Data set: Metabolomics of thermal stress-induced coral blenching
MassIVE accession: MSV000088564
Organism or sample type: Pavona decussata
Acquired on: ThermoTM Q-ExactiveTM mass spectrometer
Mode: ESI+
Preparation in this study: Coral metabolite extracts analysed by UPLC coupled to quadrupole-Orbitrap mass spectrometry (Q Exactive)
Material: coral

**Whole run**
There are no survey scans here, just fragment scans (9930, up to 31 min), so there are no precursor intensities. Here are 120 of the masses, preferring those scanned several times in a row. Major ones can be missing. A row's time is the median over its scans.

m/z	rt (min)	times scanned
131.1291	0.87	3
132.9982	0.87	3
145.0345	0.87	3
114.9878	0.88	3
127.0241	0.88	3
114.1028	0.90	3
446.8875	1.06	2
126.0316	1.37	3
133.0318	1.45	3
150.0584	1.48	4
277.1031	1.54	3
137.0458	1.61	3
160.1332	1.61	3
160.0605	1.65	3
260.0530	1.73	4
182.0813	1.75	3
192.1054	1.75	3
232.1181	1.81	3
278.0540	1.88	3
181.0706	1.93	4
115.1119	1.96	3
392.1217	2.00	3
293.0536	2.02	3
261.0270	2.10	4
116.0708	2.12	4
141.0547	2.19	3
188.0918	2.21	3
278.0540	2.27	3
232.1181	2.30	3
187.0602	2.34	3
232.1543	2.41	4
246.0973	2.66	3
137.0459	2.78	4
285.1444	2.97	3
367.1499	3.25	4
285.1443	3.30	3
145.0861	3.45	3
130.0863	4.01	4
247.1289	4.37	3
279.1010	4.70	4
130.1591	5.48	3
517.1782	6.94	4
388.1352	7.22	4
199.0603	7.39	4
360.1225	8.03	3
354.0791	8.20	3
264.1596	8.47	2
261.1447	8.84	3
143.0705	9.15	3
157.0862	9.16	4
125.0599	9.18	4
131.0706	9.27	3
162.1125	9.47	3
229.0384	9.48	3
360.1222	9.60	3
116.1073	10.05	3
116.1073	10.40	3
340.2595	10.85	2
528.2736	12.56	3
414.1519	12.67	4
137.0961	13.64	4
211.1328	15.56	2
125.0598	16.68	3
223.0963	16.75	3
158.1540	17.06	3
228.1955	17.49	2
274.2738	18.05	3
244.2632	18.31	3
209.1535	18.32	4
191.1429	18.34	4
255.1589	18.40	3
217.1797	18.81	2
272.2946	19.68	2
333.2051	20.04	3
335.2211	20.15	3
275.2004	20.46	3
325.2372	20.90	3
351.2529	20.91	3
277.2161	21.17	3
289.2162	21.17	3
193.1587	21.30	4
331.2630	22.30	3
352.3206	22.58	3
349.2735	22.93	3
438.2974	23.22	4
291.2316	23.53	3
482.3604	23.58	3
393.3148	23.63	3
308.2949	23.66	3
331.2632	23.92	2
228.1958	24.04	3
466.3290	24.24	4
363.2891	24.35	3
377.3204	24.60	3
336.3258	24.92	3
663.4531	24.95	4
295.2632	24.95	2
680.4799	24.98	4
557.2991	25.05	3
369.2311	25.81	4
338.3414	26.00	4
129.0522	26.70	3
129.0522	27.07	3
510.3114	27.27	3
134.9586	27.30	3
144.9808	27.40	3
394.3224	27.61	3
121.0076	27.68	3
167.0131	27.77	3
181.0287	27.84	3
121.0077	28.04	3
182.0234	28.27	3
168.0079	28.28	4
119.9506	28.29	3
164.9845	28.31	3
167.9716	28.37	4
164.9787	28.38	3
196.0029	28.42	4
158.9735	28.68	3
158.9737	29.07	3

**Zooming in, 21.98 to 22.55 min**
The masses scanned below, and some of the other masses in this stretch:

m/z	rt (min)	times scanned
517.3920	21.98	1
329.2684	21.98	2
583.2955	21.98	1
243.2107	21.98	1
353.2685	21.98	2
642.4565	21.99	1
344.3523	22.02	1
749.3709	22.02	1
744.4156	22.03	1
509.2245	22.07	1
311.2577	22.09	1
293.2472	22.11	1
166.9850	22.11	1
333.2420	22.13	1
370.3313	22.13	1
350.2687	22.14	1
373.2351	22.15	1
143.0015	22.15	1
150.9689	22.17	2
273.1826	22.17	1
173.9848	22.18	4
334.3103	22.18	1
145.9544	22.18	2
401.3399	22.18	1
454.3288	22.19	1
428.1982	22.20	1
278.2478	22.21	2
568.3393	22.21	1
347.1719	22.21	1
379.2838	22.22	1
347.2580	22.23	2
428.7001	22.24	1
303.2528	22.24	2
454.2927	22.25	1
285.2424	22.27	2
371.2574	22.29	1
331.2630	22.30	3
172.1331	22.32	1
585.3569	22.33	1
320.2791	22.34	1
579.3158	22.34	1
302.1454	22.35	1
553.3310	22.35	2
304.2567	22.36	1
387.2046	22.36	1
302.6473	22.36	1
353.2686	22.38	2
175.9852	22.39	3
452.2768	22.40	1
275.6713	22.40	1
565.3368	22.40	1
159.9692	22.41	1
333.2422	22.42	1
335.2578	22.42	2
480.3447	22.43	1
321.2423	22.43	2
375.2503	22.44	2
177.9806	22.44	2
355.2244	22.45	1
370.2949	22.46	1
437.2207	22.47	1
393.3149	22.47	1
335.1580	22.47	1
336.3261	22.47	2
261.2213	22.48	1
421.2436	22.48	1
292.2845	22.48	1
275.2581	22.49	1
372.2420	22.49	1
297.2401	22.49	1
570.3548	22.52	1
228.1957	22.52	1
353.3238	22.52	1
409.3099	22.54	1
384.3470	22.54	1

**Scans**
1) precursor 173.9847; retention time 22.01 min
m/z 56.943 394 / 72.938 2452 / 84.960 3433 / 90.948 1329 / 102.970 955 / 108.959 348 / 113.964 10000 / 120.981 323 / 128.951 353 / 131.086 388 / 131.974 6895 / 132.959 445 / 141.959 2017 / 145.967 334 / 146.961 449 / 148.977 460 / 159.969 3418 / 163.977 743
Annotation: Likely inorganic or metal-containing ion. Confidence 0.80.

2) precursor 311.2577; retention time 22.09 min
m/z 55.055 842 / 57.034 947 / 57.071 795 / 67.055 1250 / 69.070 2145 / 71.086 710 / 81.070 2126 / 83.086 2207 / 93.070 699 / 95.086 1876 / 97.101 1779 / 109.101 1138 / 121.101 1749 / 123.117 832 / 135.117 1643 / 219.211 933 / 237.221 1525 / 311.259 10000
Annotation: Ion formula C19H35O3+; adduct and structure open. Confidence 1.00.
Annotated peaks: 311.259: precursor; 237.221: C16H29O+ (C3H6O2 lost); 219.211: C16H27+ (C3H8O3 lost); 135.117: C10H15+; 123.117: C9H15+; 121.101: C9H13+; 109.101: C8H13+; 97.101: C7H13+; 95.086: C7H11+; 93.070: C7H9+; 83.086: C6H11+; 81.070: C6H9+; 71.086: C5H11+; 69.070: C5H9+; 67.055: C5H7+; 57.071: C4H9+; 57.034: C3H5O+; 55.055: C4H7+

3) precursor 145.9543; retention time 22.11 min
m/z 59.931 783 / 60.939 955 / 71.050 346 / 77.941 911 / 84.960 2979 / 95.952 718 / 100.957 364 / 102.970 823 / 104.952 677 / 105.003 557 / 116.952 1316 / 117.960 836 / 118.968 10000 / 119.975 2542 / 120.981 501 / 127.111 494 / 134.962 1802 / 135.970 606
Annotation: Likely inorganic or metal-containing ion. Confidence 0.80.

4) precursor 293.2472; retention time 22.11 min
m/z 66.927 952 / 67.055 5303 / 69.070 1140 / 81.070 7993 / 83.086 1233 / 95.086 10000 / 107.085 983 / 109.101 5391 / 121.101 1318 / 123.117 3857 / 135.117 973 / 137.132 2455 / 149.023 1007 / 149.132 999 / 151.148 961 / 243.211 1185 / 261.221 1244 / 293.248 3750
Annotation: A weak lead: FA 18:3 methyl ester, C19H32O2, [M+H]+. Confidence 0.83.
Annotated peaks: 293.248: precursor; 261.221: C18H29O+ (CH4O lost); 243.211: C18H27+; 151.148: C11H19+; 149.132: C11H17+; 137.132: C10H17+; 135.117: C10H15+; 123.117: C9H15+; 121.101: C9H13+; 109.101: C8H13+; 107.085: C8H11+; 95.086: C7H11+; 83.086: C6H11+; 81.070: C6H9+; 69.070: C5H9+; 67.055: C5H7+

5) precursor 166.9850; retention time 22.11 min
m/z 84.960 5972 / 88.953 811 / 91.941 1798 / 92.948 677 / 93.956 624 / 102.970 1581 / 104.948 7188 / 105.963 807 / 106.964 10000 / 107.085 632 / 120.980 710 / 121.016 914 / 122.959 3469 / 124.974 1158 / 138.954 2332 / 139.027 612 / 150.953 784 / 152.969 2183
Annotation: Likely inorganic or metal-containing ion. Confidence 0.80.

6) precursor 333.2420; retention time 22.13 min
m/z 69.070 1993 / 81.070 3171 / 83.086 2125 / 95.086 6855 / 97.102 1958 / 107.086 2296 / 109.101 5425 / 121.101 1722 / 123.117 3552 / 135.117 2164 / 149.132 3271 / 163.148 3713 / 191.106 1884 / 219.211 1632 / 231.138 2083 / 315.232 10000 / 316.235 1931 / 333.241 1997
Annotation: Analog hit: FA 20:3 | [M+H-H2O]+ | delta +43.9898 | +CO2. (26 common, 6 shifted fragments) That gives C21H33O3+. Reads as a carboxyl group added. The link is tentative.
Annotated peaks: 333.241: precursor; 315.232: C21H31O2+ (H2O lost); 231.138: C15H19O2+; 191.106: C12H15O2+; 163.148: C12H19+; 149.132: C11H17+; 135.117: C10H15+; 123.117: C9H15+; 121.101: C9H13+; 109.101: C8H13+; 107.086: C8H11+; 97.102: C7H13+; 95.086: C7H11+; 83.086: C6H11+; 81.070: C6H9+; 69.070: C5H9+

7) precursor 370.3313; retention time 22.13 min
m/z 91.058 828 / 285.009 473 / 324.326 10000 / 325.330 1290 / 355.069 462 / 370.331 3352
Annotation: Ion formula C22H44NO3+; adduct and structure open. Confidence 0.99.
Annotated peaks: 370.331: precursor; 324.326: C21H42NO+ (CH2O2 lost)

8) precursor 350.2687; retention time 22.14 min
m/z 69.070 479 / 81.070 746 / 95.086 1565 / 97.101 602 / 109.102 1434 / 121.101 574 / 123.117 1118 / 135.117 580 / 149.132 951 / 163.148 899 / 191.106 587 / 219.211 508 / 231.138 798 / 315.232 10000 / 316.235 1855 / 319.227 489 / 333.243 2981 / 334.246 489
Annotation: C21H36NO3+; most likely C21H32O3 as [M+NH4]+. No structure assigned. Confidence 0.97.
Annotated peaks: 333.243: C21H33O3+ (NH3 lost); 319.227: C20H31O3+ (CH5N lost); 315.232: C21H31O2+ (H2O + NH3 lost); 219.211: C16H27+; 191.106: C12H15O2+; 163.148: C12H19+; 149.132: C11H17+; 135.117: C10H15+; 123.117: C9H15+; 121.101: C9H13+; 109.102: C8H13+; 97.101: C7H13+; 95.086: C7H11+; 81.070: C6H9+; 69.070: C5H9+
Chance of each structure for C21H32O3 [M+NH4]+: Demethylincisterol A3, CC(C)C(C)C=CC(C)C1CCC2C3=CC(=O)OC3(O)CCC21C (0.19); Camphosterol A, CC(C=CC(C)C1CCC2C3=CC(=O)OC3CCC21C)C(C)CO (0.15); Fusariumin C, CCC(C)C(C)C=CC(C)C1CCC2=C(C(=O)O)C(=O)CCC21C (0.07); something else (0.59)

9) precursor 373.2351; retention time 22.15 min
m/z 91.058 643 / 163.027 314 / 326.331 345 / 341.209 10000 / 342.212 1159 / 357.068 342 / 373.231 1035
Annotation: C21H34NaO4+; most likely C21H34O4 as [M+Na]+. No structure assigned. Confidence 0.95.
Annotated peaks: 341.209: C20H30NaO3+ (CH4O lost)

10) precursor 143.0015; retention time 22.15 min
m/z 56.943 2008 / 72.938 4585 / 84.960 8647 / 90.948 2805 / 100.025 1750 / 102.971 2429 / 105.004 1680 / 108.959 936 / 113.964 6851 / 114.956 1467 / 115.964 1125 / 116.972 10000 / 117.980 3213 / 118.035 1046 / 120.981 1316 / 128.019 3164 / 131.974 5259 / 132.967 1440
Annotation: Likely inorganic or metal-containing ion. Confidence 0.80.

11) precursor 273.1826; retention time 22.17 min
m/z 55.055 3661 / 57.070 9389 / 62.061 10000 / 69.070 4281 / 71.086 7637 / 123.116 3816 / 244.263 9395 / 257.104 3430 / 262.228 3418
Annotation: Ion formula C16H26NaO2+; adduct and structure open. This ion alone may not settle the call. Confidence 0.97.
Annotated peaks: 123.116: C9H15+; 71.086: C5H11+; 69.070: C5H9+; 57.070: C4H9+; 55.055: C4H7+

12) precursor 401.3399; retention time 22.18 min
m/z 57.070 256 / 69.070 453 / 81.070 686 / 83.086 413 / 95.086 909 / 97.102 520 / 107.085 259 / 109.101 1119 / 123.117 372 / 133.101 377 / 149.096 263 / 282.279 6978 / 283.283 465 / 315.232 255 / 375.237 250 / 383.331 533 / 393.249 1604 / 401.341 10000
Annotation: Ion formula probably C27H45O2+. A better scan would help confirm this.

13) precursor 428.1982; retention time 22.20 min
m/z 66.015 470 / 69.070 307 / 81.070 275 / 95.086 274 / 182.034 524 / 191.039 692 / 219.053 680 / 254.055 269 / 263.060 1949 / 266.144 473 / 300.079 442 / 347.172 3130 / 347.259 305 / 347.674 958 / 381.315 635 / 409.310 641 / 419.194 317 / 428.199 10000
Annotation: By mass alone: 95.086 C7H11+, 81.070 C6H9+, 69.070 C5H9+. Formula: undetermined. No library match.

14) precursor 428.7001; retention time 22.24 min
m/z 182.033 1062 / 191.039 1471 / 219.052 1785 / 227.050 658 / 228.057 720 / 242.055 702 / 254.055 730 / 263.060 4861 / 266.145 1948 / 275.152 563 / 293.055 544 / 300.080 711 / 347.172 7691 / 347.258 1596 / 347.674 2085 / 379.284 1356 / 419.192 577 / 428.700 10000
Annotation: Formula: undetermined. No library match.

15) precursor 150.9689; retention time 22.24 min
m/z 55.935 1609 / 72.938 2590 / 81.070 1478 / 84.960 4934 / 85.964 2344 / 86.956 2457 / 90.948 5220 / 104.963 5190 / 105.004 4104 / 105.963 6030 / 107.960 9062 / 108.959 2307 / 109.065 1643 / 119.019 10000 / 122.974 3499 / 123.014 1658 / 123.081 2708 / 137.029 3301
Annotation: Precursor loses CO to 122.974, C2H2O to 108.959, CH2O2 to 104.963, C2H4O2 to 90.948. Formula: undetermined. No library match.

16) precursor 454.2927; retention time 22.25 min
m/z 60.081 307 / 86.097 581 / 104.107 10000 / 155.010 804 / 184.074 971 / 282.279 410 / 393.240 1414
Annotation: C21H45NO7P+; most likely C21H44NO7P as [M+H]+. No structure assigned. Confidence 0.85. Likely class: Glycerophospholipids.
Annotated peaks: 393.240: C19H38O6P+ (C2H7NO lost); 282.279: C18H36NO+; 184.074: C5H15NO4P+; 155.010: C3H8O5P+; 104.107: C5H14NO+; 86.097: C5H12N+

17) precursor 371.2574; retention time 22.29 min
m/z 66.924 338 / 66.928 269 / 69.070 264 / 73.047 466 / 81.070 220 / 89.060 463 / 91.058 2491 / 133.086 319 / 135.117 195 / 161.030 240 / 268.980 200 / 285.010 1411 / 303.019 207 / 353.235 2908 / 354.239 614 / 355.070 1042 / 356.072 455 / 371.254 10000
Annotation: By mass alone: 135.117 C10H15+, 133.086 C6H13O3+, 89.060 C4H9O2+, 81.070 C6H9+, 69.070 C5H9+. Formula: undetermined. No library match.

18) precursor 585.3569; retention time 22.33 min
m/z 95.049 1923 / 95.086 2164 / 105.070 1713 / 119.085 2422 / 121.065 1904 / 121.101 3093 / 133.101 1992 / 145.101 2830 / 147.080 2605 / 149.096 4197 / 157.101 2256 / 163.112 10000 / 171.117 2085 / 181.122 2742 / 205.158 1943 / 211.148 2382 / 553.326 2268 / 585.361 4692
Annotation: By mass alone: 171.117 C13H15+, 157.101 C12H13+, 149.096 C10H13O+, 145.101 C11H13+, 133.101 C10H13+, 121.101 C9H13+, 119.085 C9H11+, 105.070 C8H9+, 95.086 C7H11+, 95.049 C6H7O+. Formula: undetermined. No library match.

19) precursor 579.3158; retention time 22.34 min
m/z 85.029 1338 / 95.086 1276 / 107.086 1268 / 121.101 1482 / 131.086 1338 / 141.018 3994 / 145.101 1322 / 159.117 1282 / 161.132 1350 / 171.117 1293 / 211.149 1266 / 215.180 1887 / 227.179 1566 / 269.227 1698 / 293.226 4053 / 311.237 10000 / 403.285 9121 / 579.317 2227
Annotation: Ion formula probably C31H47O10+. Confidence 0.88.
Annotated peaks: 579.317: precursor; 403.285: C25H39O4+; 311.237: C22H31O+; 293.226: C22H29+; 269.227: C20H29+; 227.179: C17H23+; 215.180: C16H23+; 211.149: C16H19+; 171.117: C13H15+; 161.132: C12H17+; 159.117: C12H15+; 145.101: C11H13+; 141.018: C6H5O4+; 131.086: C10H11+; 121.101: C9H13+; 107.086: C8H11+; 95.086: C7H11+; 85.029: C4H5O2+

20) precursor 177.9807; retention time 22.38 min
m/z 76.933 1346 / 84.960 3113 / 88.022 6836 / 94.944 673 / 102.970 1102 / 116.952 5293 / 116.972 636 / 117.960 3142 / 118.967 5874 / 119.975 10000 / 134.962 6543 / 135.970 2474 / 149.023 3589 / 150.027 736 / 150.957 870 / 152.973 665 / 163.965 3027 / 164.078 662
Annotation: Likely inorganic or metal-containing ion. Confidence 0.80.

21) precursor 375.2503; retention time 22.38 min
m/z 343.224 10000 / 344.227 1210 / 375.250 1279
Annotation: Ion formula probably C21H36NaO4+. Confidence 0.77.
Annotated peaks: 375.250: precursor; 343.224: C20H32NaO3+ (CH4O lost)

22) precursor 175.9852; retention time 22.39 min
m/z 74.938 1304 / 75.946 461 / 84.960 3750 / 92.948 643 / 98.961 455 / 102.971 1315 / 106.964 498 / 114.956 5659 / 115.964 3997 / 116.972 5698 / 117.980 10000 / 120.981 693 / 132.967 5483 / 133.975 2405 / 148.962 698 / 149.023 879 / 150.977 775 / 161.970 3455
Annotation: Likely inorganic or metal-containing ion. Confidence 0.80.

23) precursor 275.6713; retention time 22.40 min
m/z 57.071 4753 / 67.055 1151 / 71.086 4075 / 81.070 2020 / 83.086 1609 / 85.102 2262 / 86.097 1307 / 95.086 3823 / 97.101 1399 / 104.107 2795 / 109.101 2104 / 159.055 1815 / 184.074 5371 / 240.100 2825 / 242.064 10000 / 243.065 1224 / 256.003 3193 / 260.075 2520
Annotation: By mass alone: 71.086 C5H11+, 67.055 C5H7+, 57.071 C4H9+. Formula: undetermined. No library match.

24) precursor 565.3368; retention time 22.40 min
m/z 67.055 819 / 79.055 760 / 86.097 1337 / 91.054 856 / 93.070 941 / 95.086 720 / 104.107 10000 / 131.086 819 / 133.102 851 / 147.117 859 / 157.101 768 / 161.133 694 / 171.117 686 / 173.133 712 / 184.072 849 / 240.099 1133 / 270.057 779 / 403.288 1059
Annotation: By mass alone: 173.133 C13H17+, 171.117 C13H15+, 161.133 C12H17+, 157.101 C12H13+, 147.117 C11H15+, 133.102 C10H13+, 131.086 C10H11+, 104.107 C5H14NO+, 95.086 C7H11+, 93.070 C7H9+, 91.054 C7H7+, 86.097 C5H12N+, 79.055 C6H7+, 67.055 C5H7+. Formula: undetermined. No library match.

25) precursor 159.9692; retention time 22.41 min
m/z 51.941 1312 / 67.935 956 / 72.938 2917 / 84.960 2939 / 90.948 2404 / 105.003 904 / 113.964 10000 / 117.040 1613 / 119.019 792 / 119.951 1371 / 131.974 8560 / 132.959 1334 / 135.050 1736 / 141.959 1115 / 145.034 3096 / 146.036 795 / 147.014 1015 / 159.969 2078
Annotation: Likely inorganic or metal-containing ion. Confidence 0.80.

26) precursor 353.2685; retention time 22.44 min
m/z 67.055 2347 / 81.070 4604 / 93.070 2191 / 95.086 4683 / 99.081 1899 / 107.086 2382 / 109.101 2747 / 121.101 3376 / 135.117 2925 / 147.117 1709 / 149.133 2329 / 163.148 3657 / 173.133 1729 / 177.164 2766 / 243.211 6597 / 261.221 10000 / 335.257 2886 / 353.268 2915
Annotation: A weak lead: MG 18:3, C21H36O4, [M+H]+. Confidence 0.56.
Annotated peaks: 353.268: precursor; 335.257: C21H35O3+ (H2O lost); 261.221: C18H29O+ (C3H8O3 lost); 243.211: C18H27+; 177.164: C13H21+; 173.133: C13H17+; 163.148: C12H19+; 149.133: C11H17+; 147.117: C11H15+; 135.117: C10H15+; 121.101: C9H13+; 109.101: C8H13+; 107.086: C8H11+; 99.081: C6H11O+; 95.086: C7H11+; 93.070: C7H9+; 81.070: C6H9+; 67.055: C5H7+

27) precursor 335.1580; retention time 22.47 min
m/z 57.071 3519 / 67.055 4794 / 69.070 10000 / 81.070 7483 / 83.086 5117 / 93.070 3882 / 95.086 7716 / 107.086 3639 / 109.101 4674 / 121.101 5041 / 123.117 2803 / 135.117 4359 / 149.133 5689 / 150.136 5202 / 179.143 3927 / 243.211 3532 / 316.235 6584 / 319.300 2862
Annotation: By mass alone: 149.133 C11H17+, 135.117 C10H15+, 123.117 C9H15+, 121.101 C9H13+, 109.101 C8H13+, 107.086 C8H11+, 95.086 C7H11+, 93.070 C7H9+, 83.086 C6H11+, 81.070 C6H9+, 69.070 C5H9+, 67.055 C5H7+, 57.071 C4H9+. Formula: undetermined. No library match.

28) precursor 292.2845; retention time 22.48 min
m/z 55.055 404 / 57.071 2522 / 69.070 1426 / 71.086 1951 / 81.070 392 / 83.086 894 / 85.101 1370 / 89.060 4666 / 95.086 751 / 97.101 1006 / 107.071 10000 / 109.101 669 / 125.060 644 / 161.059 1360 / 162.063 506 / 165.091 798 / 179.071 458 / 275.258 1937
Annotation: Likely 2-(2-dodecoxyethoxy)ethanol, CCCCCCCCCCCCOCCOCCO or a close isomer (C16H34O3, [M+NH4]+). Confidence 0.72.
Annotated peaks: 275.258: C16H35O3+ (NH3 lost); 109.101: C8H13+; 107.071: C4H11O3+; 97.101: C7H13+; 95.086: C7H11+; 85.101: C6H13+; 83.086: C6H11+; 71.086: C5H11+; 69.070: C5H9+; 57.071: C4H9+; 55.055: C4H7+

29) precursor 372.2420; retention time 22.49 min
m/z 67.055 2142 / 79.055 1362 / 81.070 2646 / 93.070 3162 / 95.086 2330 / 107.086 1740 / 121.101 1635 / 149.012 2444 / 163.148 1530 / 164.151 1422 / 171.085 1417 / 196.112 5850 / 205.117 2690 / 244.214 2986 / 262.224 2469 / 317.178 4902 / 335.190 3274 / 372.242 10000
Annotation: By mass alone: 163.148 C12H19+, 121.101 C9H13+, 107.086 C8H11+, 95.086 C7H11+, 93.070 C7H9+, 81.070 C6H9+, 79.055 C6H7+, 67.055 C5H7+. Formula: undetermined. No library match.

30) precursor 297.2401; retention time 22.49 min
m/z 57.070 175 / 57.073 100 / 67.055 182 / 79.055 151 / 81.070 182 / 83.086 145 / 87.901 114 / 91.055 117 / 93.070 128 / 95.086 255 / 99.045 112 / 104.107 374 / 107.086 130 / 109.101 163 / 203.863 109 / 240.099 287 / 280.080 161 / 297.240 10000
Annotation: Comes out with scan 28, and together they fit one molecule, C16H34O3, as [M+NH4]+ there and [M+Na]+ here. So this ion is probably C16H34NaO3+.
Annotated peaks: 297.240: precursor; 109.101: C8H13+; 107.086: C8H11+; 95.086: C7H11+; 93.070: C7H9+; 83.086: C6H11+; 81.070: C6H9+; 79.055: C6H7+; 67.055: C5H7+; 57.070: C4H9+

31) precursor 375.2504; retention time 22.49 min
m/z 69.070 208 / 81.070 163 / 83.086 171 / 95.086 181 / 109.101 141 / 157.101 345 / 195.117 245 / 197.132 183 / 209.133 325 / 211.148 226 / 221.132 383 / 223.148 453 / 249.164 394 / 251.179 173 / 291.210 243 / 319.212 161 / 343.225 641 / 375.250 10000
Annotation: Comes out with scan 26, and the two masses fit one molecule, C21H36O4, as [M+H]+ there and [M+Na]+ here. So this ion is probably C21H36NaO4+.
Annotated peaks: 375.250: precursor; 343.225: C20H32NaO3+ (CH4O lost); 251.179: C19H23+; 197.132: C15H17+; 195.117: C15H15+; 157.101: C12H13+; 109.101: C8H13+; 95.086: C7H11+; 83.086: C6H11+; 81.070: C6H9+; 69.070: C5H9+

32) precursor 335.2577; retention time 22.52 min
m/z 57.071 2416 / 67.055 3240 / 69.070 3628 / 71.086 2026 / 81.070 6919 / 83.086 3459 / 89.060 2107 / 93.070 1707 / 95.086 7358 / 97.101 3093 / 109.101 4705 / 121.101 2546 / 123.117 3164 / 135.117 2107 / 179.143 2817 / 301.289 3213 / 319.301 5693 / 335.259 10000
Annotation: Ion formula C21H35O3+; adduct and structure open. A better scan would help confirm this. Confidence 0.98.
Annotated peaks: 335.259: precursor; 179.143: C12H19O+; 135.117: C10H15+; 123.117: C9H15+; 121.101: C9H13+; 109.101: C8H13+; 97.101: C7H13+; 95.086: C7H11+; 93.070: C7H9+; 83.086: C6H11+; 81.070: C6H9+; 71.086: C5H11+; 69.070: C5H9+; 67.055: C5H7+; 57.071: C4H9+

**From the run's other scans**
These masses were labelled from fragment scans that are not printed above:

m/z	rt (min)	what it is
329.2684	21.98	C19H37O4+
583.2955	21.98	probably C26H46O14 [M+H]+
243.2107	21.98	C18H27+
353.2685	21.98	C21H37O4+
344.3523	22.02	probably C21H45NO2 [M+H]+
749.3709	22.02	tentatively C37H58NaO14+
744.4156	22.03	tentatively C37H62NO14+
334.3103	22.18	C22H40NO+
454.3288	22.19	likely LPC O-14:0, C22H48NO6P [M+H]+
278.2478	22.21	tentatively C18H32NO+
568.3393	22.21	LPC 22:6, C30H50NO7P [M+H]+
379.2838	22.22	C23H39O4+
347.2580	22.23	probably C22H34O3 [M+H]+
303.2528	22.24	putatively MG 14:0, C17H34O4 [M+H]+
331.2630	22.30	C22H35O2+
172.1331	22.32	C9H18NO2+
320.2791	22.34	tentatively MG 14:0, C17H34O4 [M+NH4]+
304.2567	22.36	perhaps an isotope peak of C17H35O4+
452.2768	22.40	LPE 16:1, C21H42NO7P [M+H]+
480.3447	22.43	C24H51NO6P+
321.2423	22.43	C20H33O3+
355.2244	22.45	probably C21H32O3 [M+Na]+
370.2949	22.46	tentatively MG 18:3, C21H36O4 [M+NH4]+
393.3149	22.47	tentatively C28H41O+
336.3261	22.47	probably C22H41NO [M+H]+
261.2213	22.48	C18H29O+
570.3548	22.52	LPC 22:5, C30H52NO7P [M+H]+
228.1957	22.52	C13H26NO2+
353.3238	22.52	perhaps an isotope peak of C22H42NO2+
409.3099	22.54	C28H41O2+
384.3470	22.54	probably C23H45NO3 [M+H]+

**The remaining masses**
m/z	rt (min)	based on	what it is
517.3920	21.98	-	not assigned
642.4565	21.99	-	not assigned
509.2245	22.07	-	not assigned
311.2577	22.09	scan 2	C19H35O3+
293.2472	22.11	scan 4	tentatively FA 18:3 methyl ester, C19H32O2 [M+H]+
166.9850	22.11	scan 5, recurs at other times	probably an inorganic or metal-containing ion (perhaps background, or a peak's tail)
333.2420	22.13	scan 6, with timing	probably [M+H]+ of the molecule that gives 350.2687 (C21H32O3)
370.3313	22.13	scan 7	C22H44NO3+
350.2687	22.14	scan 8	probably C21H32O3 [M+NH4]+
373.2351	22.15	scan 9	probably C21H34O4 [M+Na]+
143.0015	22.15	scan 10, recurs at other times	probably an inorganic or metal-containing ion (perhaps background, or a peak's tail)
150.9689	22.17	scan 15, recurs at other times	not assigned (perhaps background, or a peak's tail)
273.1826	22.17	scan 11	probably C16H26NaO2+
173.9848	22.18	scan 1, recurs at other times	probably an inorganic or metal-containing ion (perhaps background, or a peak's tail)
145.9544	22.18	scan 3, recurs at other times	probably an inorganic or metal-containing ion (perhaps background, or a peak's tail)
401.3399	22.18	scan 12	tentatively C27H45O2+
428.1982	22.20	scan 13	not assigned
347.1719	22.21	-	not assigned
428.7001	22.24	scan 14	not assigned
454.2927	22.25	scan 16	probably C21H44NO7P [M+H]+
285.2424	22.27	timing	probably [M+H-H2O]+ of the molecule that gives 303.2528 (putatively MG 14:0)
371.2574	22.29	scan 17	not assigned
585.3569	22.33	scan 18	not assigned
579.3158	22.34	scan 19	tentatively C31H47O10+
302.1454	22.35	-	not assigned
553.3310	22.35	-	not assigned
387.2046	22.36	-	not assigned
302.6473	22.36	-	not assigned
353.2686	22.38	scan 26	tentatively MG 18:3, C21H36O4 [M+H]+
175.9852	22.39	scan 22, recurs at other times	probably an inorganic or metal-containing ion (perhaps background, or a peak's tail)
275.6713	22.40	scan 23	not assigned
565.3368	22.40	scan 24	not assigned
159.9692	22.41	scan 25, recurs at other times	probably an inorganic or metal-containing ion (perhaps background, or a peak's tail)
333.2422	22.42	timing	probably [M+H]+ of the molecule that gives 355.2244 (C21H32O3)
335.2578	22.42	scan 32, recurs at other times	probably C21H35O3+ (perhaps background, or a peak's tail)
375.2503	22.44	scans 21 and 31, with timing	probably [M+Na]+ of the molecule that gives 353.2686 (tentatively MG 18:3)
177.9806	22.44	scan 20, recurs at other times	probably an inorganic or metal-containing ion (perhaps background, or a peak's tail)
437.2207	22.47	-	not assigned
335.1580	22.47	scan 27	not assigned
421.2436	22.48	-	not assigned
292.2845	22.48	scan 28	likely 2-(2-dodecoxyethoxy)ethanol or an isomer, C16H34O3 [M+NH4]+, usually a lab contaminant
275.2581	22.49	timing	probably [M+H]+ of the molecule that gives 292.2845 (likely 2-(2-dodecoxyethoxy)ethanol or an isomer), usually a lab contaminant
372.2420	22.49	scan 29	not assigned
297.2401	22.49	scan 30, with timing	probably [M+Na]+ of the molecule that gives 292.2845 (likely 2-(2-dodecoxyethoxy)ethanol or an isomer), usually a lab contaminant

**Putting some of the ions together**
- At 22.14 min, 2 masses probably come from one molecule, C21H32O3: 350.2687 [M+NH4]+ and 333.2420 [M+H]+.
- At 22.24 min, 2 masses probably come from one molecule, putatively MG 14:0 (C17H34O4): 303.2528 [M+H]+ and 285.2424 [M+H-H2O]+.
- At 22.38 min, 2 masses probably come from one molecule, tentatively MG 18:3 (C21H36O4): 353.2686 [M+H]+ and 375.2503 [M+Na]+.
- At 22.45 min, 2 masses probably come from one molecule, C21H32O3: 355.2244 [M+Na]+ and 333.2422 [M+H]+.
- At 22.48 min, 3 masses probably come from one molecule, likely 2-(2-dodecoxyethoxy)ethanol or an isomer (C16H34O3), usually a lab contaminant: 292.2845 [M+NH4]+, 275.2581 [M+H]+ and 297.2401 [M+Na]+.